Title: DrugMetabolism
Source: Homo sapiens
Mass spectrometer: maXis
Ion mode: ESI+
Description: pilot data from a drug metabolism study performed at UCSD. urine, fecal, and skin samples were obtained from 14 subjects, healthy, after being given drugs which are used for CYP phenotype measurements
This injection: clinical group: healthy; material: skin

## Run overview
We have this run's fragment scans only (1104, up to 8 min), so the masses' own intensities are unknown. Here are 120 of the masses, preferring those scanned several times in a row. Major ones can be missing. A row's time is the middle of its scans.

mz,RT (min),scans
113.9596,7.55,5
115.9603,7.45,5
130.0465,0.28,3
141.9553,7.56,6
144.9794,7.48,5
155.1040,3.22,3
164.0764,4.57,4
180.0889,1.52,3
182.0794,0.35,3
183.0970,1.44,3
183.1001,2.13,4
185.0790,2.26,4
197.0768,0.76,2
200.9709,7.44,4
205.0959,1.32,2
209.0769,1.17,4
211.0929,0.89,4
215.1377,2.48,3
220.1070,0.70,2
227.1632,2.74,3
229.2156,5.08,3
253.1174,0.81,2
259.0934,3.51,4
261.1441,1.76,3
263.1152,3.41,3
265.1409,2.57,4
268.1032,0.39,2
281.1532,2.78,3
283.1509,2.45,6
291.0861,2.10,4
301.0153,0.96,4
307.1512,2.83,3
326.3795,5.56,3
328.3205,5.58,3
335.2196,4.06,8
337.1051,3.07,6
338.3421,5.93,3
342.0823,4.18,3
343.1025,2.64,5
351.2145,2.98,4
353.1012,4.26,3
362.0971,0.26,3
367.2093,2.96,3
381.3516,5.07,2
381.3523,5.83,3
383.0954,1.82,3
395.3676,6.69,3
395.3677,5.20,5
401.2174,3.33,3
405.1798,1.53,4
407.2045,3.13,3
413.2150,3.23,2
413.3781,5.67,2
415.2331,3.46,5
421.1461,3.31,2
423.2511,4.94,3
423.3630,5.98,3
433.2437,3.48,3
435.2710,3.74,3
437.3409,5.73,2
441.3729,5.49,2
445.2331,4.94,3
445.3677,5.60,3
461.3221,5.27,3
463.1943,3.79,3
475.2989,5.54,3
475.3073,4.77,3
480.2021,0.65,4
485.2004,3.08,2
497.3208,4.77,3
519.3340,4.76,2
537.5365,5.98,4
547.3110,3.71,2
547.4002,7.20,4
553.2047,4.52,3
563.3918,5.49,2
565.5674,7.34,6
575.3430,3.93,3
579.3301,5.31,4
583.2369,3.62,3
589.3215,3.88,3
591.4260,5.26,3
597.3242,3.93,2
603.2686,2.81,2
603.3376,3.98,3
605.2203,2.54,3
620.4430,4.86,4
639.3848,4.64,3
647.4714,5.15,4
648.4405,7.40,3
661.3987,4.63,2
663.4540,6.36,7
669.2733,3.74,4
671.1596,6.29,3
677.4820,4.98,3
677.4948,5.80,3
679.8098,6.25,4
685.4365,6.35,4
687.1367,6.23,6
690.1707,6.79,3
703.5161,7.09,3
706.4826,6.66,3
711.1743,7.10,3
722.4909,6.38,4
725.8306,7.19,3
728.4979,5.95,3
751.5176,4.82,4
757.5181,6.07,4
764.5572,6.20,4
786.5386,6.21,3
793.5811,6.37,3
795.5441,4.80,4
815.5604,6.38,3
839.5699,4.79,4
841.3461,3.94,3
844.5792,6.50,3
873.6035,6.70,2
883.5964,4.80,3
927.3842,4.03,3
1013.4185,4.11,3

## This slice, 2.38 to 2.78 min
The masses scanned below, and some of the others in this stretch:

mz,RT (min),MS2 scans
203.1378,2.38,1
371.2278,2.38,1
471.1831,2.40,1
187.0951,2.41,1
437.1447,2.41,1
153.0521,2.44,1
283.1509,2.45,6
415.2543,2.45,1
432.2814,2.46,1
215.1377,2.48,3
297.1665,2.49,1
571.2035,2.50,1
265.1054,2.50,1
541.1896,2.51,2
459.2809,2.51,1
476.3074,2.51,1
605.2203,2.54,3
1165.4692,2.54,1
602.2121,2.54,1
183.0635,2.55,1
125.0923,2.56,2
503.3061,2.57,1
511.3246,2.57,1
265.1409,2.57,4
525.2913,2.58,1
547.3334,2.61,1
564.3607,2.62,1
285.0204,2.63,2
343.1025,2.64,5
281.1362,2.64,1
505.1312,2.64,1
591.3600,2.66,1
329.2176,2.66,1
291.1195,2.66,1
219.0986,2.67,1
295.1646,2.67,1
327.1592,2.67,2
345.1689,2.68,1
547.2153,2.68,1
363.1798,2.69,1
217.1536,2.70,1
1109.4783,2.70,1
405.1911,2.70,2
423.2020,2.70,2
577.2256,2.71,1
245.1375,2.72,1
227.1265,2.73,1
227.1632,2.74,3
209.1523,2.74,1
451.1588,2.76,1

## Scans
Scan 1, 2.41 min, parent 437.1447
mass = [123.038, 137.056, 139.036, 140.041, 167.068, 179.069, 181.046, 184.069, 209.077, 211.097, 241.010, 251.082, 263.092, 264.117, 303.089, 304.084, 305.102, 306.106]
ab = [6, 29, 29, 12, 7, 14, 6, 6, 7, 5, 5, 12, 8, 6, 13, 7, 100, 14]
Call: C21H25O10+; most likely C21H24O10 as [M+H]+. No structure assigned. Estimated probability 0.79. Class: Flavonoids.
Annotated peaks:
179.069: C10H11O3+
211.097: C11H15O4+
263.092: C14H15O5+ (C7H10O5 lost)
305.102: C16H17O6+ (C5H8O4 lost)

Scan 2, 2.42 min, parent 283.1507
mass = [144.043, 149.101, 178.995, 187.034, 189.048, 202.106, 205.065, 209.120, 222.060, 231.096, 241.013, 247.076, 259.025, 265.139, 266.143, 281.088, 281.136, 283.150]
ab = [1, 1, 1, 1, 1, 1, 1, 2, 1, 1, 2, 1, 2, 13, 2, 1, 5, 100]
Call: Best ion formula, uncertain: C15H23O5+. This scan alone may not settle the call.

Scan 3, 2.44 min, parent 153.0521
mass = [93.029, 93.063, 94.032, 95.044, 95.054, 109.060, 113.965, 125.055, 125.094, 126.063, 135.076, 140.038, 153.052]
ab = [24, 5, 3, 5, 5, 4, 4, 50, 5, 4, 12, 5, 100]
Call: Best ion formula, uncertain: C6H10NaO3+. This scan alone may not settle the call.

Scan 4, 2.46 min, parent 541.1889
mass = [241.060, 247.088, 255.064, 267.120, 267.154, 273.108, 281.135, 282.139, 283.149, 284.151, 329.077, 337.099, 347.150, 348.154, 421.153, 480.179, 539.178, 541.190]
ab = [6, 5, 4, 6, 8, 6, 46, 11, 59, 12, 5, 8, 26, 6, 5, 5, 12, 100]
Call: C23H34NaO13+; most likely C23H34O13 as [M+Na]+. No structure assigned. Estimated probability 0.89. Class: Saccharolipids. This ion alone may not settle the call.
Annotated peaks:
267.154: C13H24NaO4+
337.099: C9H21O13+
541.190: C23H34NaO13+ (precursor)

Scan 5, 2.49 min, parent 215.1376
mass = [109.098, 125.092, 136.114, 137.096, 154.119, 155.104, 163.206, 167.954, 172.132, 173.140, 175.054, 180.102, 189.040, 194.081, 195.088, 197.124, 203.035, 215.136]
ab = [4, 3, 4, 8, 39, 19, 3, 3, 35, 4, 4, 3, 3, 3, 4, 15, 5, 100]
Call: Composition C10H19N2O3+; not identified further. This scan alone may not settle the call.

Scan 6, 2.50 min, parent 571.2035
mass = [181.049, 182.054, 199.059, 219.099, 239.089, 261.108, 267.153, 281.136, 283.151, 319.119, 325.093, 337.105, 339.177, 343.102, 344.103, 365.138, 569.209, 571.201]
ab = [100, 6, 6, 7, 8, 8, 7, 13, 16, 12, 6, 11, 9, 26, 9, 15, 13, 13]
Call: C26H35O14+; most likely C26H34O14 as [M+H]+. No structure assigned. Estimated probability 0.92. Class: Tannins. This scan alone may not settle the call.
Annotated peaks:
181.049: C9H9O4+
199.059: C9H11O5+
219.099: C13H15O3+
239.089: C12H15O5+
281.136: C15H21O5+
283.151: C15H23O5+
325.093: C15H17O8+
339.177: C18H27O6+
343.102: C15H19O9+
571.201: C26H35O14+ (precursor)

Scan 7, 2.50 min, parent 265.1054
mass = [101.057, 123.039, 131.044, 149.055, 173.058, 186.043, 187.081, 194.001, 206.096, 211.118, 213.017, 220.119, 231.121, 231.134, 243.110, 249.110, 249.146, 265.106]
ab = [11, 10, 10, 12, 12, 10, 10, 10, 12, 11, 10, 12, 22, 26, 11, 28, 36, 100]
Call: Best ion formula, uncertain: C14H17O5+. This scan alone may not settle the call.

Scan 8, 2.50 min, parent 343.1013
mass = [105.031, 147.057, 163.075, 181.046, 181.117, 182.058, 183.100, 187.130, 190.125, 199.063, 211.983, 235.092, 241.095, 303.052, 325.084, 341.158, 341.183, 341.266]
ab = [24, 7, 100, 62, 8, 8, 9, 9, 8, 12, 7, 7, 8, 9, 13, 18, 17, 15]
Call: Composition C15H19O9+; not identified further. This scan alone may not settle the call. Some main peaks are unassigned, so the spectrum may be mixed.

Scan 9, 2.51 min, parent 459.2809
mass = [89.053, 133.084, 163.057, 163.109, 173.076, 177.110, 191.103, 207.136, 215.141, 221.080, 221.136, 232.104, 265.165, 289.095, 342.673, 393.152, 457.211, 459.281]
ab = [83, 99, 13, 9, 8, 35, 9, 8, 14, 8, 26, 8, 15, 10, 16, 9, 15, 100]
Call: [M+H]+ of C20H42O11; best candidate, uncertain: decaethylene glycol, OCCOCCOCCOCCOCCOCCOCCOCCOCCOCCO. Estimated probability 0.51.
Annotated peaks:
133.084: C6H13O3+
163.109: C11H15O+
177.110: C8H17O4+
207.136: C13H19O2+
215.141: C15H19O+
221.080: C12H13O4+
221.136: C10H21O5+
265.165: C12H25O6+ (C8H18O5 lost)
459.281: C20H43O11+ (precursor)
Structure candidates for C20H42O11 [M+H]+, most likely first:
decaethylene glycol, OCCOCCOCCOCCOCCOCCOCCOCCOCCOCCO (51%)
none of these (49%)

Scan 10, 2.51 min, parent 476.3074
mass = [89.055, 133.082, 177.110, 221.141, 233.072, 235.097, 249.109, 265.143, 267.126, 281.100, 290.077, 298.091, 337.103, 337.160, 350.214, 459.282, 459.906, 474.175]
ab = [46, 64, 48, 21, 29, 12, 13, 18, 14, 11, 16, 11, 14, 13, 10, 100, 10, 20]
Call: Comes out with scan 9, and the two masses fit one molecule, C20H42O11, as [M+H]+ there and [M+NH4]+ here. That would make the ion C20H46NO11+.

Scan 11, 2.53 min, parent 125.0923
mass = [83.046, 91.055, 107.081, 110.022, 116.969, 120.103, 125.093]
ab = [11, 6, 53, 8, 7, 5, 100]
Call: Best ion formula, uncertain: C6H14NaO+. This scan alone may not settle the call. Estimated probability 0.80.
Annotated peaks:
83.046: C3H8NaO+ (C3H6 lost)
125.093: C6H14NaO+ (precursor)
Structure candidates for C6H14O [M+Na]+, most likely first:
Ethyl tert-butyl ether, CCOC(C)(C)C (10%)
2-Hexanol, CCCCC(C)O (4%)
2-Ethyl-1-butanol, CCC(CC)CO (4%)
3-Methyl-2-pentanol, CCC(C)C(C)O (4%)
Pinacolyl alcohol, CC(O)C(C)(C)C (4%)
none of these (74%)

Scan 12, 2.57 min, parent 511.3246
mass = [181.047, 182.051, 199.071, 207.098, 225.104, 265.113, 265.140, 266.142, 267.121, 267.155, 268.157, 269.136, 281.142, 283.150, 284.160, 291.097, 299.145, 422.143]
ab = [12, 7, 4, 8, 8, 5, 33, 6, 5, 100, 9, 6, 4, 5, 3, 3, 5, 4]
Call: Composition C26H48NaO8+; not identified further. This scan alone may not settle the call. Estimated probability 0.96.
Annotated peaks:
207.098: C10H16NaO3+

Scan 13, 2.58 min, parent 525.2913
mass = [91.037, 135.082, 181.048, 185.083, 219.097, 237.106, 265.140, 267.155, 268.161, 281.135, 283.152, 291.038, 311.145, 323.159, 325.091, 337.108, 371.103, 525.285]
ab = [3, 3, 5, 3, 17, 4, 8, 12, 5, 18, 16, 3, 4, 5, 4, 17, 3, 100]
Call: [M+Na]+ of C22H46O12; best candidate, uncertain: undecaethylene glycol, OCCOCCOCCOCCOCCOCCOCCOCCOCCOCCOCCO. This ion alone may not settle the call. Estimated probability 0.57.
Annotated peaks:
91.037: C3H7O3+
337.108: C11H22NaO10+ (C11H24O2 lost)
525.285: C22H46NaO12+ (precursor)

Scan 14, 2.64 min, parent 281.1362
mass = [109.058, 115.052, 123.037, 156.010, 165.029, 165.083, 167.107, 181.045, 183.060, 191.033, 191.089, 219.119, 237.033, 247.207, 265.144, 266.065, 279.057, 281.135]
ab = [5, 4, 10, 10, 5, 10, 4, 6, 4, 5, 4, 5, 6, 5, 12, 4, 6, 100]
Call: Best ion formula, uncertain: C15H21O5+. This scan alone may not settle the call.

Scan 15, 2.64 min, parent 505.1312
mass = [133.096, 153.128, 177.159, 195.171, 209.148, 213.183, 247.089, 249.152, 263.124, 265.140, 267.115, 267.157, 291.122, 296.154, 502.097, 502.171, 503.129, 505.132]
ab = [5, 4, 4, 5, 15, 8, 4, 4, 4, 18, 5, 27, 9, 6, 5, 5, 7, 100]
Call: Best ion formula, uncertain: C22H26NaO12+.

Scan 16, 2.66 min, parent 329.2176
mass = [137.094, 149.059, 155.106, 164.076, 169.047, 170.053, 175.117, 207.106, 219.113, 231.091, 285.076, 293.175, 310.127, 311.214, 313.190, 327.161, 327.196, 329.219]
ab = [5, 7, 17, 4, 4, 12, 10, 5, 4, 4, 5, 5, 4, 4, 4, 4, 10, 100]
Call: Composition C15H29N4O4+; not identified further. This scan alone may not settle the call.

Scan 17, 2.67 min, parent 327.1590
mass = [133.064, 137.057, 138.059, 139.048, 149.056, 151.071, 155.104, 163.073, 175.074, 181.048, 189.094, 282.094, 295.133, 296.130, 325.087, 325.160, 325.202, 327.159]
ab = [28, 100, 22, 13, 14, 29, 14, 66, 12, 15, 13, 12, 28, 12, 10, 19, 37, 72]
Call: Composition C20H23O4+; not identified further. This scan alone may not settle the call. Some main peaks are unassigned, so the spectrum may be mixed.

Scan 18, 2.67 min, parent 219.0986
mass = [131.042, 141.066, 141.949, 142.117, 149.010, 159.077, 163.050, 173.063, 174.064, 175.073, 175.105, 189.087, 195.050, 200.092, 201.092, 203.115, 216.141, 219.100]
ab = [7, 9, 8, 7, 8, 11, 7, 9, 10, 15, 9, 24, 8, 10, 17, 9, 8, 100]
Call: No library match. No formula scored well. Mass differences fit CH2O to 189.087, C2H4O2 to 159.077.

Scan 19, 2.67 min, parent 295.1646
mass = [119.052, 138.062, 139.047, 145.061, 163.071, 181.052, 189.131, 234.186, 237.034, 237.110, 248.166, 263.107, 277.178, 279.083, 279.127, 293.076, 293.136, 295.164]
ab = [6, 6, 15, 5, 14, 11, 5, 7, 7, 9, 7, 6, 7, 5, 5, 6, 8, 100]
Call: Best ion formula, uncertain: C15H23N2O4+. This scan alone may not settle the call.

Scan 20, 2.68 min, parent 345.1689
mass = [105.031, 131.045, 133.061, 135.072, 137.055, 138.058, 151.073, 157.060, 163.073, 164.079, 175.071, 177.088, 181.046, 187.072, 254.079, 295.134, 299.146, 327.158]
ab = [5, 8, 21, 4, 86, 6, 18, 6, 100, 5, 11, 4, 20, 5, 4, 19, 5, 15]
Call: Composition C20H25O5+; not identified further. This scan alone may not settle the call. Some main peaks are unassigned, so the spectrum may be mixed.

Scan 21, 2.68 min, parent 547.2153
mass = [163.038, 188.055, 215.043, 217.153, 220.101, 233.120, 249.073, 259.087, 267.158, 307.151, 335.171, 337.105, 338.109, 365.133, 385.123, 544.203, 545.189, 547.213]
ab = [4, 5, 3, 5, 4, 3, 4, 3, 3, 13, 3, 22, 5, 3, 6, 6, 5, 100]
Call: Best ion formula, uncertain: C26H36NaO11+. This ion alone may not settle the call. Estimated probability 0.50.
Annotated peaks:
163.038: C9H7O3+
217.153: C13H22NaO+
335.171: C15H27O8+
337.105: C18H18NaO5+
365.133: C20H22NaO5+ (C6H14O6 lost)
385.123: C19H22NaO7+ (C7H14O4 lost)
547.213: C26H36NaO11+ (precursor)

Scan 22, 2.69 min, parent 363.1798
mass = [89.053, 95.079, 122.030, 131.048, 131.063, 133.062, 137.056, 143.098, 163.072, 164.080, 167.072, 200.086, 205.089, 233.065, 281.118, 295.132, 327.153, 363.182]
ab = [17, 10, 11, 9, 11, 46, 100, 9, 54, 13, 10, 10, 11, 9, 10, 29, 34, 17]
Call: Composition C20H27O6+; not identified further. Some main peaks are unassigned, so the spectrum may be mixed.

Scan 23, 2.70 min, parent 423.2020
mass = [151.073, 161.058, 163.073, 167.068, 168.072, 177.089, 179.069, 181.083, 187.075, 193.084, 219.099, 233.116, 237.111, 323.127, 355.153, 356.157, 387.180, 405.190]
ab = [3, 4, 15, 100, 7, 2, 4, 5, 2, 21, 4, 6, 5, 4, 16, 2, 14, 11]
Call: [M+H]+ of C22H30O8; best candidate, uncertain: 5,5'-Dimethoxysecoisolariciresinol, COc1cc(CC(CO)C(CO)Cc2cc(OC)c(O)c(OC)c2)cc(OC)c1O. Estimated probability 0.58. Class: Dibenzylbutane lignans.
Annotated peaks:
167.068: C9H11O3+
181.083: C10H13O3+
193.084: C11H13O3+
233.116: C14H17O3+ (C8H14O5 lost)
237.111: C13H17O4+ (C9H14O4 lost)
355.153: C21H23O5+
387.180: C22H27O6+ (2 H2O lost)
405.190: C22H29O7+ (H2O lost)
Structure candidates for C22H30O8 [M+H]+, most likely first:
5,5'-Dimethoxysecoisolariciresinol, COc1cc(CC(CO)C(CO)Cc2cc(OC)c(O)c(OC)c2)cc(OC)c1O (58%)
none of these (42%)

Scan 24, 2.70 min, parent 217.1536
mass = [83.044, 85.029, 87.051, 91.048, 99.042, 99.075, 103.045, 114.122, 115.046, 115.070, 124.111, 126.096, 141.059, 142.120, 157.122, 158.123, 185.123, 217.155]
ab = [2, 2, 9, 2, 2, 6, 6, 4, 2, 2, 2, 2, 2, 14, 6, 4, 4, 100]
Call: Best ion formula, uncertain: C10H21N2O3+.

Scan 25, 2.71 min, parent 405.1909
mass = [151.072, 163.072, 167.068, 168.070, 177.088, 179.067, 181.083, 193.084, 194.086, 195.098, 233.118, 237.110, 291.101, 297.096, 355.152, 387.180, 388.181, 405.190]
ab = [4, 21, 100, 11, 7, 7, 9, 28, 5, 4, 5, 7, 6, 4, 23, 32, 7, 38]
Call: Appears at about the same time as scan 23, and together they fit one molecule, C22H30O8, as [M+H]+ there and [M+H-H2O]+ here. That would make the ion C22H29O7+.
Annotated peaks:
167.068: C9H11O3+
177.088: C11H13O2+
181.083: C10H13O3+
193.084: C11H13O3+
233.118: C14H17O3+ (C8H12O4 lost)
237.110: C13H17O4+ (C9H12O3 lost)
291.101: C19H15O3+
297.096: C14H17O7+ (C8H12 lost)
355.152: C21H23O5+
387.180: C22H27O6+ (H2O lost)
405.190: C22H29O7+ (precursor)
Structure candidates, most likely first:
5,5'-Dimethoxysecoisolariciresinol, COc1cc(CC(CO)C(CO)Cc2cc(OC)c(O)c(OC)c2)cc(OC)c1O as [M+H-H2O]+ (8%)
COc1cc(CC2COCC2Cc2cc(OC)c(O)c(OC)c2)cc(OC)c1O as [M+H]+ (in silico) (7%)
COc1cc(CCC(=O)CC(O)CCc2cc(OC)c(O)c(OC)c2)ccc1O as [M+H]+ (4%)
COc1cc(CCC2CC(O)CC(c3cc(OC)c(O)c(OC)c3)O2)ccc1O as [M+H]+ (4%)
none of these (77%)

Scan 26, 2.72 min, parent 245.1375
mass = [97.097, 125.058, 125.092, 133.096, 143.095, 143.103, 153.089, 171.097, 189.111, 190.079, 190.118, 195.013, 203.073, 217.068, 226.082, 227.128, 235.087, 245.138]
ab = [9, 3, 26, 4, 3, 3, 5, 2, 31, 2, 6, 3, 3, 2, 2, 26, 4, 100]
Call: Best ion formula, uncertain: C12H21O5+. This scan alone may not settle the call. Estimated probability 0.88.
Annotated peaks:
125.058: C7H9O2+ (C5H12O3 lost)
153.089: C9H13O2+ (C3H8O3 lost)
189.111: C9H17O4+ (C3H4O lost)
227.128: C12H19O4+ (H2O lost)
245.138: C12H21O5+ (precursor)

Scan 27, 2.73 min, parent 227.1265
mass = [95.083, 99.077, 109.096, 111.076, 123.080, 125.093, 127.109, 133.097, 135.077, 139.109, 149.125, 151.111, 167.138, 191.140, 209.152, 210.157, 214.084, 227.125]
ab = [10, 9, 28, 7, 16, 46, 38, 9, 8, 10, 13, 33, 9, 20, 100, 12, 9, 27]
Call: Best ion formula, uncertain: C12H19O4+. This scan alone may not settle the call. Some main peaks are unassigned, so the spectrum may be mixed.

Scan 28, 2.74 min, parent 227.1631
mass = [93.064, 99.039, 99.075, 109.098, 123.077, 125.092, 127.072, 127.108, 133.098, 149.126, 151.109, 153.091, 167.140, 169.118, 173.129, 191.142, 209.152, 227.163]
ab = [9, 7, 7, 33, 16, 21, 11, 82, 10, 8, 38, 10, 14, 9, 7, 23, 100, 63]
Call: Composition C13H23O3+; not identified further. This scan alone may not settle the call.

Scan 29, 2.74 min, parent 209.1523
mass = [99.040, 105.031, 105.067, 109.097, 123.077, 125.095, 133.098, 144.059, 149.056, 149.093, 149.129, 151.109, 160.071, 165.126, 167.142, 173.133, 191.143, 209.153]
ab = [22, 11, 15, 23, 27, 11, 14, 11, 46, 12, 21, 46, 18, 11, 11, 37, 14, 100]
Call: Composition C13H21O2+; not identified further. This scan alone may not settle the call. Some main peaks are unassigned, so the spectrum may be mixed.

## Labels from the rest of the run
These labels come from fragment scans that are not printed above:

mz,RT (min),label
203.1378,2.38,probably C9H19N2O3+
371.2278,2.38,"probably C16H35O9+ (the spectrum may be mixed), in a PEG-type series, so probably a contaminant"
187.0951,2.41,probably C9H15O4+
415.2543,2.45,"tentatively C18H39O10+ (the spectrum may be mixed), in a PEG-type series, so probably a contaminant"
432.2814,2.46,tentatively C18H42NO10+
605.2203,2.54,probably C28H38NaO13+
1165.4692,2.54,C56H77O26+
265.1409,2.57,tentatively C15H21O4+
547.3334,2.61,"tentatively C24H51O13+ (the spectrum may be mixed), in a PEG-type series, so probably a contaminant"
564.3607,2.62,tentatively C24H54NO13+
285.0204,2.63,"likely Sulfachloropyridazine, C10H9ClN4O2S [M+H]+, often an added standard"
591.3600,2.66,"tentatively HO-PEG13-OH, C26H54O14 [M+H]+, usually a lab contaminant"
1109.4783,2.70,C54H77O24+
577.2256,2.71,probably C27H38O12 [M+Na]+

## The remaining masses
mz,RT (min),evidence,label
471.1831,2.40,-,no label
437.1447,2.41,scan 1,probably C21H24O10 [M+H]+
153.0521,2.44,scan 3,tentatively C6H10NaO3+
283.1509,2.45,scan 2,tentatively C15H23O5+
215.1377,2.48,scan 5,probably C10H19N2O3+
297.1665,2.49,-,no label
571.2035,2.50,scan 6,probably C26H34O14 [M+H]+
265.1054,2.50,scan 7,tentatively C14H17O5+
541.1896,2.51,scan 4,probably C23H34O13 [M+Na]+
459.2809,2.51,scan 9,"tentatively decaethylene glycol, C20H42O11 [M+H]+, usually a lab contaminant"
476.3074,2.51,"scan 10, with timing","probably [M+NH4]+ of the molecule that gives 459.2809 (tentatively decaethylene glycol), usually a lab contaminant"
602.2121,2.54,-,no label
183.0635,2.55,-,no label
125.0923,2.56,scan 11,tentatively C6H14NaO+
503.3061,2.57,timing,"probably [M+H]+ of the molecule that gives 525.2913 (tentatively undecaethylene glycol), usually a lab contaminant"
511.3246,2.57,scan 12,probably C26H48NaO8+
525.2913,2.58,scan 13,"tentatively undecaethylene glycol, C22H46O12 [M+Na]+, usually a lab contaminant"
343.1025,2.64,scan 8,probably C15H19O9+ (the spectrum may be mixed)
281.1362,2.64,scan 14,tentatively C15H21O5+
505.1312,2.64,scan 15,tentatively C22H26NaO12+
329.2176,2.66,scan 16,probably C15H29N4O4+
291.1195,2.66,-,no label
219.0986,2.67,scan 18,no label
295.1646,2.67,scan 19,tentatively C15H23N2O4+
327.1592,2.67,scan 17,probably C20H23O4+ (the spectrum may be mixed)
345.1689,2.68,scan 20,probably C20H25O5+ (the spectrum may be mixed)
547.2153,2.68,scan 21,tentatively C26H36NaO11+
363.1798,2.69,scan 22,probably C20H27O6+ (the spectrum may be mixed)
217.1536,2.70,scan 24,tentatively C10H21N2O3+
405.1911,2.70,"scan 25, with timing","probably [M+H-H2O]+ of the molecule that gives 423.2020 (tentatively 5,5'-Dimethoxysecoisolariciresinol)"
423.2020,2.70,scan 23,"tentatively 5,5'-Dimethoxysecoisolariciresinol, C22H30O8 [M+H]+"
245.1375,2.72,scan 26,tentatively C12H21O5+
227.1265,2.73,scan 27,tentatively C12H19O4+ (the spectrum may be mixed)
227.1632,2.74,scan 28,probably C13H23O3+
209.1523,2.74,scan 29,probably C13H21O2+ (the spectrum may be mixed)
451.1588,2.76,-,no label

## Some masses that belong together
- At 2.51 min, 2 masses probably come from one molecule, tentatively decaethylene glycol (C20H42O11), usually a lab contaminant: 459.2809 [M+H]+ and 476.3074 [M+NH4]+.
- At 2.58 min, 2 masses probably come from one molecule, tentatively undecaethylene glycol (C22H46O12), usually a lab contaminant: 525.2913 [M+Na]+ and 503.3061 [M+H]+.
- At 2.70 min, 2 masses probably come from one molecule, tentatively 5,5'-Dimethoxysecoisolariciresinol (C22H30O8): 423.2020 [M+H]+ and 405.1911 [M+H-H2O]+.